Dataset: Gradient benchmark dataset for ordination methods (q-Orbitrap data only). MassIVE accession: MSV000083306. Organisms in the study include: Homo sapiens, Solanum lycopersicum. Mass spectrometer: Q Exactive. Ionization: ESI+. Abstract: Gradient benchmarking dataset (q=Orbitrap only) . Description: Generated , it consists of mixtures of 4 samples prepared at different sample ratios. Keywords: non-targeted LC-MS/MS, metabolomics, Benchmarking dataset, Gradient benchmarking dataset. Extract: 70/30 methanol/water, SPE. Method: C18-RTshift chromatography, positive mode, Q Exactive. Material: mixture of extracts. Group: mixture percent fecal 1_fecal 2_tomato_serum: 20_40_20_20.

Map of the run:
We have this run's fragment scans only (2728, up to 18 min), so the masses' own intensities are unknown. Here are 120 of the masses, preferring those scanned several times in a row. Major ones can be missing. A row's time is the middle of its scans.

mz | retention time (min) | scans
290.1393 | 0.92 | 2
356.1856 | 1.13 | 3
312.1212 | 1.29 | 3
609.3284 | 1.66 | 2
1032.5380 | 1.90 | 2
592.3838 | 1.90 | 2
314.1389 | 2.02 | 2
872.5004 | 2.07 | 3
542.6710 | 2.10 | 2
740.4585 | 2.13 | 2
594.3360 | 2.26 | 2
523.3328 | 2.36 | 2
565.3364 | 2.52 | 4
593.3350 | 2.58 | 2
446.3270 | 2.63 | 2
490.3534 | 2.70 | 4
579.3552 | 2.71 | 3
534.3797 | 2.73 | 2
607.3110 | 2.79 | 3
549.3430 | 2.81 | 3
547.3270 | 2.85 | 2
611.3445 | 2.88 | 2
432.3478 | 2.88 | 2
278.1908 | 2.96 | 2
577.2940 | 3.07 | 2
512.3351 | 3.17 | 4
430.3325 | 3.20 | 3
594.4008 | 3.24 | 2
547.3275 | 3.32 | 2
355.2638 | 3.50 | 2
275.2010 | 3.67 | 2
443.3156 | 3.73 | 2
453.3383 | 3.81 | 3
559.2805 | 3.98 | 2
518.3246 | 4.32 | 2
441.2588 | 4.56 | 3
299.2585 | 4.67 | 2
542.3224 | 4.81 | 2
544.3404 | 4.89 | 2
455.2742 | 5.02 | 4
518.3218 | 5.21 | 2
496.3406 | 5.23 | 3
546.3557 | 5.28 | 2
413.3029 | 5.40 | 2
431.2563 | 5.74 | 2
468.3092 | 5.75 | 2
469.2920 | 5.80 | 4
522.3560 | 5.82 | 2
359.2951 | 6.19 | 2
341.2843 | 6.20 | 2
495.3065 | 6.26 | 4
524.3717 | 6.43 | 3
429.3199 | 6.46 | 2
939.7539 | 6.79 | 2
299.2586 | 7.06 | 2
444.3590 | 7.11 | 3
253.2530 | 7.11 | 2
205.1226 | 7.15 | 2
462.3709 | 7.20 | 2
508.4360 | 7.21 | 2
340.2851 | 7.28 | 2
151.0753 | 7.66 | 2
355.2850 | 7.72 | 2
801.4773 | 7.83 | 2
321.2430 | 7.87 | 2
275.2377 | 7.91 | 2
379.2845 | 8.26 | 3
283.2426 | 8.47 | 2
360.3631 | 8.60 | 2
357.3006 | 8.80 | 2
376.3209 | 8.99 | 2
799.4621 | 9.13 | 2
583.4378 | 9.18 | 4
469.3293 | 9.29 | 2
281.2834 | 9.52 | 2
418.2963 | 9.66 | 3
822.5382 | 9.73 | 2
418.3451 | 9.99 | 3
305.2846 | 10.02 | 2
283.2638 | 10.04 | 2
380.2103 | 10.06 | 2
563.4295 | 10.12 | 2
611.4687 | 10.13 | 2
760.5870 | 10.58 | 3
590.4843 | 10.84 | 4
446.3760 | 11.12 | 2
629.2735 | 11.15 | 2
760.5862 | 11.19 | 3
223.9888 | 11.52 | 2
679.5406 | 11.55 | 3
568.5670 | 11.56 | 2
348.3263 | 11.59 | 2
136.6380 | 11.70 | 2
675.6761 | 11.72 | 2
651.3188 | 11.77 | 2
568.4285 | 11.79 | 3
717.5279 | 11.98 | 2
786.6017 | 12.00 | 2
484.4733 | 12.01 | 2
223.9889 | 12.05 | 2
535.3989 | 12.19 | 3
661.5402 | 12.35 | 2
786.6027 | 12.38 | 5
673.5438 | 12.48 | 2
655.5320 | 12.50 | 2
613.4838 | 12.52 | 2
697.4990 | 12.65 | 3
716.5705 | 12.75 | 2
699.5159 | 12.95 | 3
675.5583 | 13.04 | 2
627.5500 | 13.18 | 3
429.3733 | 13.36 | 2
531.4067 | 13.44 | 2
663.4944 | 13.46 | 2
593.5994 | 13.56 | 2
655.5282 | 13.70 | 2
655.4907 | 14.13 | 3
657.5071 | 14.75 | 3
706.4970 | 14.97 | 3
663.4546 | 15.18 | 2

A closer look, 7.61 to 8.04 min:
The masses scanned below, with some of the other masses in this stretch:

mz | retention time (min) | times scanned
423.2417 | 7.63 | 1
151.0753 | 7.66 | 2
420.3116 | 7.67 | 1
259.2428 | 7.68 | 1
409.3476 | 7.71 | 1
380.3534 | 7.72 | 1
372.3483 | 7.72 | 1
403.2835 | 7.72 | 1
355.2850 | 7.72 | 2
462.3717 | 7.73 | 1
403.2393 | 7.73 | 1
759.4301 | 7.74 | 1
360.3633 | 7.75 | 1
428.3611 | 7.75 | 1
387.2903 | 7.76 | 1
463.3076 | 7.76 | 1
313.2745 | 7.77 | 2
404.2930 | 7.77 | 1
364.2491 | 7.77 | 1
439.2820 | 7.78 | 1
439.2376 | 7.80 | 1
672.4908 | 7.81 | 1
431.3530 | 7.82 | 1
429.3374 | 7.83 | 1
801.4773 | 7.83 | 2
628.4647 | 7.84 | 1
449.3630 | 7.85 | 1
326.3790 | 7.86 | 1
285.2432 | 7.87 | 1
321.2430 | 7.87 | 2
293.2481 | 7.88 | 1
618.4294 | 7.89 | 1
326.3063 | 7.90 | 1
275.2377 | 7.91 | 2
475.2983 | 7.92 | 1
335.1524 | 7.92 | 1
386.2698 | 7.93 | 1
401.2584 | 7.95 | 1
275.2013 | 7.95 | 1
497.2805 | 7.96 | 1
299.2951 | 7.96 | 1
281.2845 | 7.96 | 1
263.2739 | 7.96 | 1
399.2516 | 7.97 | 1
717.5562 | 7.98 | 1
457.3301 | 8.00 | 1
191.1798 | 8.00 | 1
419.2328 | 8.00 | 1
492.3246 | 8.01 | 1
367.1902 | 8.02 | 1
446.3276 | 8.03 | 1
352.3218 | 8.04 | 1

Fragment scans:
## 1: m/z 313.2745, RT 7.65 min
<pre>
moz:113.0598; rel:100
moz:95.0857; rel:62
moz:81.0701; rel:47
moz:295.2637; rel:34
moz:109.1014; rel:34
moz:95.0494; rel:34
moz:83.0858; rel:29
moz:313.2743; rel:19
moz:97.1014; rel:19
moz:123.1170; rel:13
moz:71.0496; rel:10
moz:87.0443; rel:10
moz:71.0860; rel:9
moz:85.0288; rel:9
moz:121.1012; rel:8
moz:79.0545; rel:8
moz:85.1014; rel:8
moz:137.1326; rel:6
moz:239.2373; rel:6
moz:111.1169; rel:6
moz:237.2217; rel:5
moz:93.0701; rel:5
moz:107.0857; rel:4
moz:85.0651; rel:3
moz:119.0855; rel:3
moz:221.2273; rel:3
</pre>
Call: Fragments: 295.2637 C19H35O2+, 113.0598 C6H9O2+, 95.0857 C7H11+, 81.0701 C6H9+. Ion C19H37O3+, likely [M+H]+ of C19H36O3; structure open. Estimated probability 0.87.
Structure candidates for C19H36O3 [M+H]+, most likely first: CCCCCCCCCCCCCC=CC(=O)CC(O)CO (in silico) 0.16; none of these 0.84

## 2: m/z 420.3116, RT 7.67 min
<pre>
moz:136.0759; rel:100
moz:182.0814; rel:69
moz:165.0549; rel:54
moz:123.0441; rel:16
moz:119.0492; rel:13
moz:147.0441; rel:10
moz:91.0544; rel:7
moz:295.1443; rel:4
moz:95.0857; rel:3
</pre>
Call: Diagnostic: 136.0759 tyrosine immonium. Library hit: Tyr-C16:0; C25H41NO4; [M+H]+; CCCCCCCCCCCCCCCC(=O)NC(Cc1ccc(O)cc1)C(=O)O. Chain, branch and double-bond positions are not determined.

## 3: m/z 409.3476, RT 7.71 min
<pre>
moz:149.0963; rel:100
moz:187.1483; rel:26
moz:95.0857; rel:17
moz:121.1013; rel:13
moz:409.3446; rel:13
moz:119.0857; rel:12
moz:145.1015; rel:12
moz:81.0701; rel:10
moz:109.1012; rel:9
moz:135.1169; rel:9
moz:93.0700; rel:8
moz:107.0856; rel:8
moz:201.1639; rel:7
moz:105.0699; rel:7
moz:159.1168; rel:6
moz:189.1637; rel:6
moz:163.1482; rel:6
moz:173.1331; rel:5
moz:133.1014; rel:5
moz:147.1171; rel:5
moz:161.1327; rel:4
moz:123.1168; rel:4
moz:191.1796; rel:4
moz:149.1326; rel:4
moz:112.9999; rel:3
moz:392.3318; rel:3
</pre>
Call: Fragments: 187.1483 C14H19+, 149.0963 C10H13O+. Tentative composition C29H45O+. Estimated probability 0.74.

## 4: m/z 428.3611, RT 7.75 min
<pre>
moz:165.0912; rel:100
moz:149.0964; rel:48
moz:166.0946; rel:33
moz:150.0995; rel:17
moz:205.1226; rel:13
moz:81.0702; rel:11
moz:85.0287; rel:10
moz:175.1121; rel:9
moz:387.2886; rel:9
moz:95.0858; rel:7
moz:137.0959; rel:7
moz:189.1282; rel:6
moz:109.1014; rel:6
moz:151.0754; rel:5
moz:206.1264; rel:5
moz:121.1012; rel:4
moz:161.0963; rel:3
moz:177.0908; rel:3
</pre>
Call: Tentative composition C29H47O2+. What was isolated is the M+1 isotope of that ion. Estimated probability 0.82.

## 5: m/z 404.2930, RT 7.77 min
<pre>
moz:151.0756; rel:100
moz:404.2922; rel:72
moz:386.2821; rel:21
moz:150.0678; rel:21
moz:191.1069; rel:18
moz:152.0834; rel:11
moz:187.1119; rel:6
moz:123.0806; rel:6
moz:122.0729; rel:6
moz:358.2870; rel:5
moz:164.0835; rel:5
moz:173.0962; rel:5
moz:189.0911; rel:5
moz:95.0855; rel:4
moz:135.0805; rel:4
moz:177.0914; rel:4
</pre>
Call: Neutral losses: H2O to 386.2821. Formula candidates: C21H43NO4P+ 0.53; C23H38N3O3+ 0.32. If right, neutral C21H42NO4P, [M+H]+. If C21H43NO4P+: peaks explained: 386.2821 C21H41NO3P+, 187.1119 C13H15O+, 173.0962 C12H13O+, 123.0806 C8H11O+.

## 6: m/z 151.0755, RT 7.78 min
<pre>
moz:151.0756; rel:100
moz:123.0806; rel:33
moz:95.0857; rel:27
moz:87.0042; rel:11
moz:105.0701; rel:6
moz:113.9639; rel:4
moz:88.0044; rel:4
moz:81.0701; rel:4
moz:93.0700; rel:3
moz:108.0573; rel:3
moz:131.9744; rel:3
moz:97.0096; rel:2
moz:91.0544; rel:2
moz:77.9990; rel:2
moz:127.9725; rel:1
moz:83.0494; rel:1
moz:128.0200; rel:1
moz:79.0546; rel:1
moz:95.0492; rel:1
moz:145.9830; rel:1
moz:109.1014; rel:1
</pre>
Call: Fragments: 123.0806 C8H11O+, 105.0701 C8H9+, 95.0857 C7H11+, 81.0701 C6H9+. Ion formula C9H11O2+; adduct and structure open. May be an in-source fragment. Estimated probability 1.00.

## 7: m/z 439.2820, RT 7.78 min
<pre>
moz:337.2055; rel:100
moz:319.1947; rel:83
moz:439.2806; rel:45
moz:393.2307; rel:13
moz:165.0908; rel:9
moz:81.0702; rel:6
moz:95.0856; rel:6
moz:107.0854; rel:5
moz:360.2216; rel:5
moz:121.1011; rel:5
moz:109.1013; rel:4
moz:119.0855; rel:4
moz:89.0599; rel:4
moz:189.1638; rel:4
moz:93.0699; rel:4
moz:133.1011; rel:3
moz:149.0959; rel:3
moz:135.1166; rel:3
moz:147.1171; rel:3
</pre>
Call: Low-mass fragments fit 107.0854 C8H11+, 95.0856 C7H11+, 81.0702 C6H9+.

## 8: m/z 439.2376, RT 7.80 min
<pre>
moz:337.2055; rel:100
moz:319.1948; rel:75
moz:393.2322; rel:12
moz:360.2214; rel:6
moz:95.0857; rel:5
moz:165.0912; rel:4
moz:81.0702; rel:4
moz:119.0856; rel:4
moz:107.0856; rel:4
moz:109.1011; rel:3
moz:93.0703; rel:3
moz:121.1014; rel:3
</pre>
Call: Neutral losses: CH2O2 to 393.2322. Formula candidates: C21H35N4O4S+ 0.39.

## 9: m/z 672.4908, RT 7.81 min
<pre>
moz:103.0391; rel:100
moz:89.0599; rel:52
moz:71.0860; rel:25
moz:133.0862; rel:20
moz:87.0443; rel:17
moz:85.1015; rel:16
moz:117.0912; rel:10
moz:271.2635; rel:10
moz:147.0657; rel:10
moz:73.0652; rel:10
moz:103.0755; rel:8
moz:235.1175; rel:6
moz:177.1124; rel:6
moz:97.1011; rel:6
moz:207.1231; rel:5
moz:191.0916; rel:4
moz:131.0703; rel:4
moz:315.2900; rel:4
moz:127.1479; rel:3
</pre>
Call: Peaks explained: 117.0912 C6H13O2+, 103.0391 C4H7O3+, 89.0599 C4H9O2+, 87.0443 C4H7O2+, 85.1015 C6H13+, 71.0860 C5H11+. Tentatively CCCCCCCCCCCCCOCCOCCOCCOCCOCCOCCOCCOCCOCCOCC(=O)O or a related isomer (C33H66O12, [M+NH4]+). Estimated probability 0.52. Class: Carboxylic acids and derivatives.
Structure candidates for C33H66O12 [M+NH4]+, most likely first: CCCCCCCCCCCCCOCCOCCOCCOCCOCCOCCOCCOCCOCCOCC(=O)O 0.42; none of these 0.58

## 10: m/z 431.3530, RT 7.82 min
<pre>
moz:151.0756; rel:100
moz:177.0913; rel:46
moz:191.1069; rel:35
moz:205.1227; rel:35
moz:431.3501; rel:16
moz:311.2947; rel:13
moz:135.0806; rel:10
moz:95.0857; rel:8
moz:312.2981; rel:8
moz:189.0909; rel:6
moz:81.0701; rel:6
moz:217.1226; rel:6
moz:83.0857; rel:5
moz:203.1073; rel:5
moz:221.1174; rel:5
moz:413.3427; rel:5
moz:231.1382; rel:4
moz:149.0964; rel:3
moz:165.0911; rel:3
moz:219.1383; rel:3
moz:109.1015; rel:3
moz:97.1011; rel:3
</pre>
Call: Assigned product ions: 205.1227 C13H17O2+, 191.1069 C12H15O2+, 177.0913 C11H13O2+, 151.0756 C9H11O2+. Ion formula C28H47O3+; adduct and structure open. Estimated probability 1.00. Class: Prenol lipids.

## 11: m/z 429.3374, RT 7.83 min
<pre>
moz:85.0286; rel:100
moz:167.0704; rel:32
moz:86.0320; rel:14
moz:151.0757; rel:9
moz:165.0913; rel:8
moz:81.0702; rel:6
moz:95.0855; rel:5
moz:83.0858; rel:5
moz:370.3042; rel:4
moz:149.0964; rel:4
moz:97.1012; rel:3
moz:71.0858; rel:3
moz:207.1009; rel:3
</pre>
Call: Tentative composition C28H45O3+. This spectrum alone may not be enough to confirm it. Estimated probability 0.61.

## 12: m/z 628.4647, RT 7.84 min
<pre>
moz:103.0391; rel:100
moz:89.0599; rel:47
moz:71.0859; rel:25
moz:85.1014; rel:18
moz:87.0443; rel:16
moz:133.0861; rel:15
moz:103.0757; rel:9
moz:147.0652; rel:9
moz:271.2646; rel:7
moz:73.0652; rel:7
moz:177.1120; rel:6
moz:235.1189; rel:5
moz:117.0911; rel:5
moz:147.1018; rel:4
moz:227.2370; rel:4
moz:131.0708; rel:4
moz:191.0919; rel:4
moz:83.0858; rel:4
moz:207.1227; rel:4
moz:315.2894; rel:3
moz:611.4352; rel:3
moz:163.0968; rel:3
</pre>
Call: Fragment formulas: 103.0391 C4H7O3+, 89.0599 C4H9O2+. Tentatively CCCCCCCCCCCCCOCCOCCOCCOCCOCCOCCOCCOCCOCC(=O)O or a related isomer (C31H62O11, [M+NH4]+). Estimated probability 0.52. Class: Carboxylic acids and derivatives.
Structure candidates for C31H62O11 [M+NH4]+, most likely first: CCCCCCCCCCCCCOCCOCCOCCOCCOCCOCCOCCOCCOCC(=O)O 0.48; none of these 0.52

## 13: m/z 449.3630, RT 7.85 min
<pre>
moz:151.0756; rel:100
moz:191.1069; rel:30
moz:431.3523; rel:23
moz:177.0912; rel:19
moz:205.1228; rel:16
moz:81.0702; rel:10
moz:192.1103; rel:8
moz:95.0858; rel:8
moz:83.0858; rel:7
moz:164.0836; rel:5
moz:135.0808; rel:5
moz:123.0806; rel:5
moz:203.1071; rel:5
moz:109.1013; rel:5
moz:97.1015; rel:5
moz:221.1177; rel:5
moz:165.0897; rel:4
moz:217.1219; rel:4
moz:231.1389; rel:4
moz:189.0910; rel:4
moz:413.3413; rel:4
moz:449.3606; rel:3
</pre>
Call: Fragment formulas: 431.3523 C28H47O3+, 191.1069 C12H15O2+, 177.0912 C11H13O2+, 151.0756 C9H11O2+. Ion formula C28H49O4+; adduct and structure open. Estimated probability 0.99. Class: Prenol lipids.

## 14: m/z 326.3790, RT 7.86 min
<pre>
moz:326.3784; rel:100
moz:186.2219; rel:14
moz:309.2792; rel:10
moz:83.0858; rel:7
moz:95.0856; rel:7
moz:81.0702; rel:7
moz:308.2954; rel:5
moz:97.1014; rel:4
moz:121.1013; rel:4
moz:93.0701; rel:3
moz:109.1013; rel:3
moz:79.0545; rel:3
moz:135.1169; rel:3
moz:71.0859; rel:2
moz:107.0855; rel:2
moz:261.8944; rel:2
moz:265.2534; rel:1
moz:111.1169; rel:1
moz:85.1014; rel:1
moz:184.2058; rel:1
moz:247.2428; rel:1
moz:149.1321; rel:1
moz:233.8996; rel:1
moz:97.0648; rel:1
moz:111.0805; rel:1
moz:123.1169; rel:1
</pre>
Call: Tentative composition C22H48N+. This scan alone may not settle the call.

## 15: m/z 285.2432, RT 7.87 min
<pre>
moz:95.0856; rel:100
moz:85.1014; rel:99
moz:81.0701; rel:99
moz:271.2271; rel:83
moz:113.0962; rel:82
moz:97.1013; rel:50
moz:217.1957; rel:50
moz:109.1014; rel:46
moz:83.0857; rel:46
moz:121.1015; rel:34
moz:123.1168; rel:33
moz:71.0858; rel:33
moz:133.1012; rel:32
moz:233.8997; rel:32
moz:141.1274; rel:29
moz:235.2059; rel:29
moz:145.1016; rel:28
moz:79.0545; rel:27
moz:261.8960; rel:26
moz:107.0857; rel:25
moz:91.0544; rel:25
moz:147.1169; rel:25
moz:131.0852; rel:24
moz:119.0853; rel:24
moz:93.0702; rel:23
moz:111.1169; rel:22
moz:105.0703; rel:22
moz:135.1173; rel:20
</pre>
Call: Fragments: 271.2271 C16H31O3+, 95.0856 C7H11+, 85.1014 C6H13+, 81.0701 C6H9+. Ion formula C17H33O3+; adduct and structure open. Estimated probability 1.00.

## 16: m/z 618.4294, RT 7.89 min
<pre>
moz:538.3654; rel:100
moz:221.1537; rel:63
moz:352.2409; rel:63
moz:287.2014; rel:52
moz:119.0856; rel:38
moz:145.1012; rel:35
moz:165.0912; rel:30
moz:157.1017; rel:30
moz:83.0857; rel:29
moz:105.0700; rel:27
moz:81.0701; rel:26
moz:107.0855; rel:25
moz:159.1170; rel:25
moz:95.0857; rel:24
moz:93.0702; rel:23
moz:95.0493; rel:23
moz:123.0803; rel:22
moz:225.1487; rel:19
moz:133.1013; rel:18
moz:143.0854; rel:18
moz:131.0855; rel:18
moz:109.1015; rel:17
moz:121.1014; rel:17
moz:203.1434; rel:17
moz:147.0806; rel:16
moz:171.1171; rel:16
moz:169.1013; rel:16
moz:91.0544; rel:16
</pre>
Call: Low-mass fragments fit 157.1017 C12H13+, 145.1012 C11H13+, 119.0856 C9H11+, 105.0700 C8H9+, 83.0857 C6H11+. Formula candidates: C36H61NO5P+ 0.28.

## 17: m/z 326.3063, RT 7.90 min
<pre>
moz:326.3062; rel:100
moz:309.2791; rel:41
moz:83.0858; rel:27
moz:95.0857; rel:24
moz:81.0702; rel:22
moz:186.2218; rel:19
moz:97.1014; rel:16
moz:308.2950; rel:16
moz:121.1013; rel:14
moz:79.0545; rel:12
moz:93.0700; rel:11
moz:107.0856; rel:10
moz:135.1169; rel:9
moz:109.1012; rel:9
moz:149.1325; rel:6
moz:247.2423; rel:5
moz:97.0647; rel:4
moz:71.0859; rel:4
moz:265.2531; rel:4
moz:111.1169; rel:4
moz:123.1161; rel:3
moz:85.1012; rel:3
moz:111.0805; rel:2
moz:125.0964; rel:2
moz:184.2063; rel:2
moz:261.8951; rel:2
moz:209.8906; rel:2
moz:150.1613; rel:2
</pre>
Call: Fragments: 309.2791 C20H37O2+, 83.0858 C6H11+. [M+H]+ of NAE 18:1, C20H39NO2. Estimated probability 0.98.

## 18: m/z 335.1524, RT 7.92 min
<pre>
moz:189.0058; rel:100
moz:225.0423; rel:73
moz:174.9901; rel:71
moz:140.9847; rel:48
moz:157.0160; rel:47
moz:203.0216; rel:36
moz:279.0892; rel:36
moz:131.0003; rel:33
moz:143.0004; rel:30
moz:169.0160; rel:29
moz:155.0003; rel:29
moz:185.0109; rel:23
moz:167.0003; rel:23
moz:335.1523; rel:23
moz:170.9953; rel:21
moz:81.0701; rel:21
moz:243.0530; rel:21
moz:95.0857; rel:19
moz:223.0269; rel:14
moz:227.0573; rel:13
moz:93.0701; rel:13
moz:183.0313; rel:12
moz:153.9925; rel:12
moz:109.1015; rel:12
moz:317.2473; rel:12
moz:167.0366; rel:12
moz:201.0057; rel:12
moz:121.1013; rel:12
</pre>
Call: Reads as nickel adduct ion (NiC16H27N3O+). Estimated probability 0.84.

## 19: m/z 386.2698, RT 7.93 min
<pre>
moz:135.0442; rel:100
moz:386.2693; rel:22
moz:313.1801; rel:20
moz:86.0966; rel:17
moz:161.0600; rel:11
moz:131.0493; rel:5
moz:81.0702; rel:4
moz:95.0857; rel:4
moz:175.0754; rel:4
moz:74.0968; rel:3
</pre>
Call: Assigned product ions: 313.1801 C20H25O3+, 161.0600 C10H9O2+, 135.0442 C8H7O2+, 86.0966 C5H12N+. Tentatively CC(C)CNC(=O)C=CCCCCCCCCC=Cc1ccc2c(c1)OCO2 or a related isomer (C24H35NO3, [M+H]+). Estimated probability 0.53. Class: Benzodioxoles.
Structure candidates for C24H35NO3 [M+H]+, most likely first: CC(C)CNC(=O)C=CCCCCCCCCC=Cc1ccc2c(c1)OCO2 0.39; none of these 0.61

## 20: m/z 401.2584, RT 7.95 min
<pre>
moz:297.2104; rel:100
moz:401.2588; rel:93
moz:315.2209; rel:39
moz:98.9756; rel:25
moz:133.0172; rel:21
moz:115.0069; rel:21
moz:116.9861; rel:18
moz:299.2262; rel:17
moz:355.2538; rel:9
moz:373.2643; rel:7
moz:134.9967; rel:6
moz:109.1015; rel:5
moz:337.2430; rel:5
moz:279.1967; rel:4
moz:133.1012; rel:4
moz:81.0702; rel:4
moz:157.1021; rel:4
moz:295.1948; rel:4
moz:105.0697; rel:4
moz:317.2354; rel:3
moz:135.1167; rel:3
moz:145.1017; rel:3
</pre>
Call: Formula candidates: C19H37N4O3S+ 0.27.

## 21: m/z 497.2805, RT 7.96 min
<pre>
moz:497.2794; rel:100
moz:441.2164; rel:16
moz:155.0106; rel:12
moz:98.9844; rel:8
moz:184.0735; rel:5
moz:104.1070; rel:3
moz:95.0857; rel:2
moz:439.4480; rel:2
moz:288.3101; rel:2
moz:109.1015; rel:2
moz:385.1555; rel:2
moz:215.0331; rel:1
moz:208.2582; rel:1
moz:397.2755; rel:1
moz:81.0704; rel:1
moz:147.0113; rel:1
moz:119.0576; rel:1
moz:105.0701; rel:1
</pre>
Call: Neutral losses: C4H8 to 441.2164. [M+Na]+ of C28H43O4P; best candidate, uncertain: bis(2,4-ditert-butylphenyl) hydrogen phosphate, CC(C)(C)c1ccc(OP(=O)(O)Oc2ccc(C(C)(C)C)cc2C(C)(C)C)c(C(C)(C)C)c1. Estimated probability 0.54. Class: Organic phosphoric acids and derivatives. This ion alone may not settle the call.

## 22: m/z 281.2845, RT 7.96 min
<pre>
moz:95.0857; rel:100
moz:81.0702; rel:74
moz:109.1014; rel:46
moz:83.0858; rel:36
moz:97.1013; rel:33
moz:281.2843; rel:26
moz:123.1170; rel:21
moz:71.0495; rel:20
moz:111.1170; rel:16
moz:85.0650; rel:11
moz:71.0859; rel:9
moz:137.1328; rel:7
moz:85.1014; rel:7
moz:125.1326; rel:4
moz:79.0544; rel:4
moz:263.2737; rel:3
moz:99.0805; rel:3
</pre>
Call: Fragments: 109.1014 C8H13+, 95.0857 C7H11+, 83.0858 C6H11+, 81.0702 C6H9+. Ion formula C19H37O+; adduct and structure open. Estimated probability 1.00.

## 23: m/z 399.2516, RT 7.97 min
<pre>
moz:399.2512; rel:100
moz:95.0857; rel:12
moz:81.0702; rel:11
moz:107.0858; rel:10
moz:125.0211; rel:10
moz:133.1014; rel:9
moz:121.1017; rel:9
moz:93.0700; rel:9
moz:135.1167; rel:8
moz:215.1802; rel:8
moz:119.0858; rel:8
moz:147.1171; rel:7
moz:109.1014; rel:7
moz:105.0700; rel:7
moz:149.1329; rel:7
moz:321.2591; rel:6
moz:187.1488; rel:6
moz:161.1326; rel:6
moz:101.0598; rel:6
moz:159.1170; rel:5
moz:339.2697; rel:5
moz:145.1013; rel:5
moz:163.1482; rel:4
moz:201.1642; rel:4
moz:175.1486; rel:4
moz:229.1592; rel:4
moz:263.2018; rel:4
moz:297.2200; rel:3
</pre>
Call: Tentative composition C18H40O7P+. This ion alone may not settle the call. Estimated probability 0.50.

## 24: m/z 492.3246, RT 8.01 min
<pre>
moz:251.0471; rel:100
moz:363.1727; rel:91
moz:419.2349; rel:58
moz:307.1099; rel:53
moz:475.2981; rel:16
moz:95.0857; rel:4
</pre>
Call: Elutes with scan 21, and the two masses fit one molecule, C28H43O4P, as [M+Na]+ there and [M+NH4]+ here. Neutral losses: NH3 to 475.2981. Fragment formulas: 419.2349 C24H36O4P+, 363.1727 C20H28O4P+, 307.1099 C16H20O4P+, 251.0471 C12H12O4P+. Tentatively bis(2,4-ditert-butylphenyl) hydrogen phosphate, CC(C)(C)c1ccc(OP(=O)(O)Oc2ccc(C(C)(C)C)cc2C(C)(C)C)c(C(C)(C)C)c1 or a related isomer (C28H43O4P, [M+NH4]+). Estimated probability 0.51. Class: Organic phosphoric acids and derivatives.
Structure candidates for C28H43O4P [M+NH4]+, most likely first: bis(2,4-ditert-butylphenyl) hydrogen phosphate, CC(C)(C)c1ccc(OP(=O)(O)Oc2ccc(C(C)(C)C)cc2C(C)(C)C)c(C(C)(C)C)c1 0.49; bis(2,6-ditert-butylphenyl) hydrogen phosphate, CC(C)(C)c1cccc(C(C)(C)C)c1OP(=O)(O)Oc1c(C(C)(C)C)cccc1C(C)(C)C 0.04; bis(3,5-ditert-butylphenyl) hydrogen phosphate, CC(C)(C)c1cc(OP(=O)(O)Oc2cc(C(C)(C)C)cc(C(C)(C)C)c2)cc(C(C)(C)C)c1 0.03; none of these 0.44

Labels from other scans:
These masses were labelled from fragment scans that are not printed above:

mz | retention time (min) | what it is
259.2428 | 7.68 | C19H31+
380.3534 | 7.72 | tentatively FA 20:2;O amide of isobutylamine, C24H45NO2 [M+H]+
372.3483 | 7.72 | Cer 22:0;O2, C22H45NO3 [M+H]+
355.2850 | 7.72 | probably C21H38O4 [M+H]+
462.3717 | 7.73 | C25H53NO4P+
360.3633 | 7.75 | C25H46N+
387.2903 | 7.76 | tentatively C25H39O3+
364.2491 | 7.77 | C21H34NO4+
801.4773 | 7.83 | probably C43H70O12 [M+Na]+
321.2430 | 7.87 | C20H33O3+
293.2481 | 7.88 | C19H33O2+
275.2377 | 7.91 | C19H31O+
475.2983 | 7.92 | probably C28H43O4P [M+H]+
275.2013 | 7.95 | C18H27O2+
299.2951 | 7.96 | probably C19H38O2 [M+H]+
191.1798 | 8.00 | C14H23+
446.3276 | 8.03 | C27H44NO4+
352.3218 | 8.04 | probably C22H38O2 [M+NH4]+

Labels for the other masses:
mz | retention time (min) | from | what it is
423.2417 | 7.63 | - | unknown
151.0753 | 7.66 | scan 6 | C9H11O2+
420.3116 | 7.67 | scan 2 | putatively Tyr-C16:0 or an isomer, C25H41NO4 [M+H]+
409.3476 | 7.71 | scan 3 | tentatively C29H45O+
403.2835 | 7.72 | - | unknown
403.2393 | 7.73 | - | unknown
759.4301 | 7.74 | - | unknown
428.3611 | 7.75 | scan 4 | perhaps an isotope peak of C29H47O2+
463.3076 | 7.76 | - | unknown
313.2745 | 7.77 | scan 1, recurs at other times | probably C19H36O3 [M+H]+ (perhaps background, or a peak's tail)
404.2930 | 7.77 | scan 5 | unknown
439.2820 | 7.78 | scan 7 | unknown
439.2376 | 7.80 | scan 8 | unknown
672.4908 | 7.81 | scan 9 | tentatively CCCCCCCCCCCCCOCCOCCOCCOCCOCCOCCOCCOCCOCCOCC(=O)O or an isomer, C33H66O12 [M+NH4]+, usually a lab contaminant
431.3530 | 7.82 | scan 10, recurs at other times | C28H47O3+ (perhaps background, or a peak's tail)
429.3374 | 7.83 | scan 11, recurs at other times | tentatively C28H45O3+ (perhaps background, or a peak's tail)
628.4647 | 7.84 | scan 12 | tentatively CCCCCCCCCCCCCOCCOCCOCCOCCOCCOCCOCCOCCOCC(=O)O or an isomer, C31H62O11 [M+NH4]+, usually a lab contaminant
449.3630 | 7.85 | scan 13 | C28H49O4+
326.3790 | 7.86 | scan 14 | tentatively C22H48N+
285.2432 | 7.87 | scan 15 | C17H33O3+
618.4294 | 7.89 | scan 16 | unknown
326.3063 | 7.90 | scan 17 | NAE 18:1, C20H39NO2 [M+H]+
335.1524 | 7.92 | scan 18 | probably a nickel adduct ion
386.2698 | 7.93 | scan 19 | tentatively CC(C)CNC(=O)C=CCCCCCCCCC=Cc1ccc2c(c1)OCO2 or an isomer, C24H35NO3 [M+H]+
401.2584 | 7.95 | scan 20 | unknown
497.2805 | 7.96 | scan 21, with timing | probably [M+Na]+ of the molecule that gives 492.3246 (C28H43O4P), usually a lab contaminant
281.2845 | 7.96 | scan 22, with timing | probably [M+H-H2O]+ of the molecule that gives 299.2951 (C19H38O2)
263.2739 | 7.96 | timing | probably [M+H-2H2O]+ of the molecule that gives 299.2951 (C19H38O2)
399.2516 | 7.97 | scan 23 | tentatively C18H40O7P+
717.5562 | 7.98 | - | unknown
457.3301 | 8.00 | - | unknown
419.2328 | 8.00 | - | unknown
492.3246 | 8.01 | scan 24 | tentatively bis(2,4-ditert-butylphenyl) hydrogen phosphate or an isomer, C28H43O4P [M+NH4]+, usually a lab contaminant
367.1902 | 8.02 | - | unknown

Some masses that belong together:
- At 7.96 min, 3 masses probably come from one molecule, C19H38O2: 299.2951 [M+H]+, 281.2845 [M+H-H2O]+ and 263.2739 [M+H-2H2O]+.
- At 8.01 min, 2 masses probably come from one molecule, tentatively bis(2,4-ditert-butylphenyl) hydrogen phosphate or an isomer (C28H43O4P), usually a lab contaminant: 492.3246 [M+NH4]+ and 497.2805 [M+Na]+.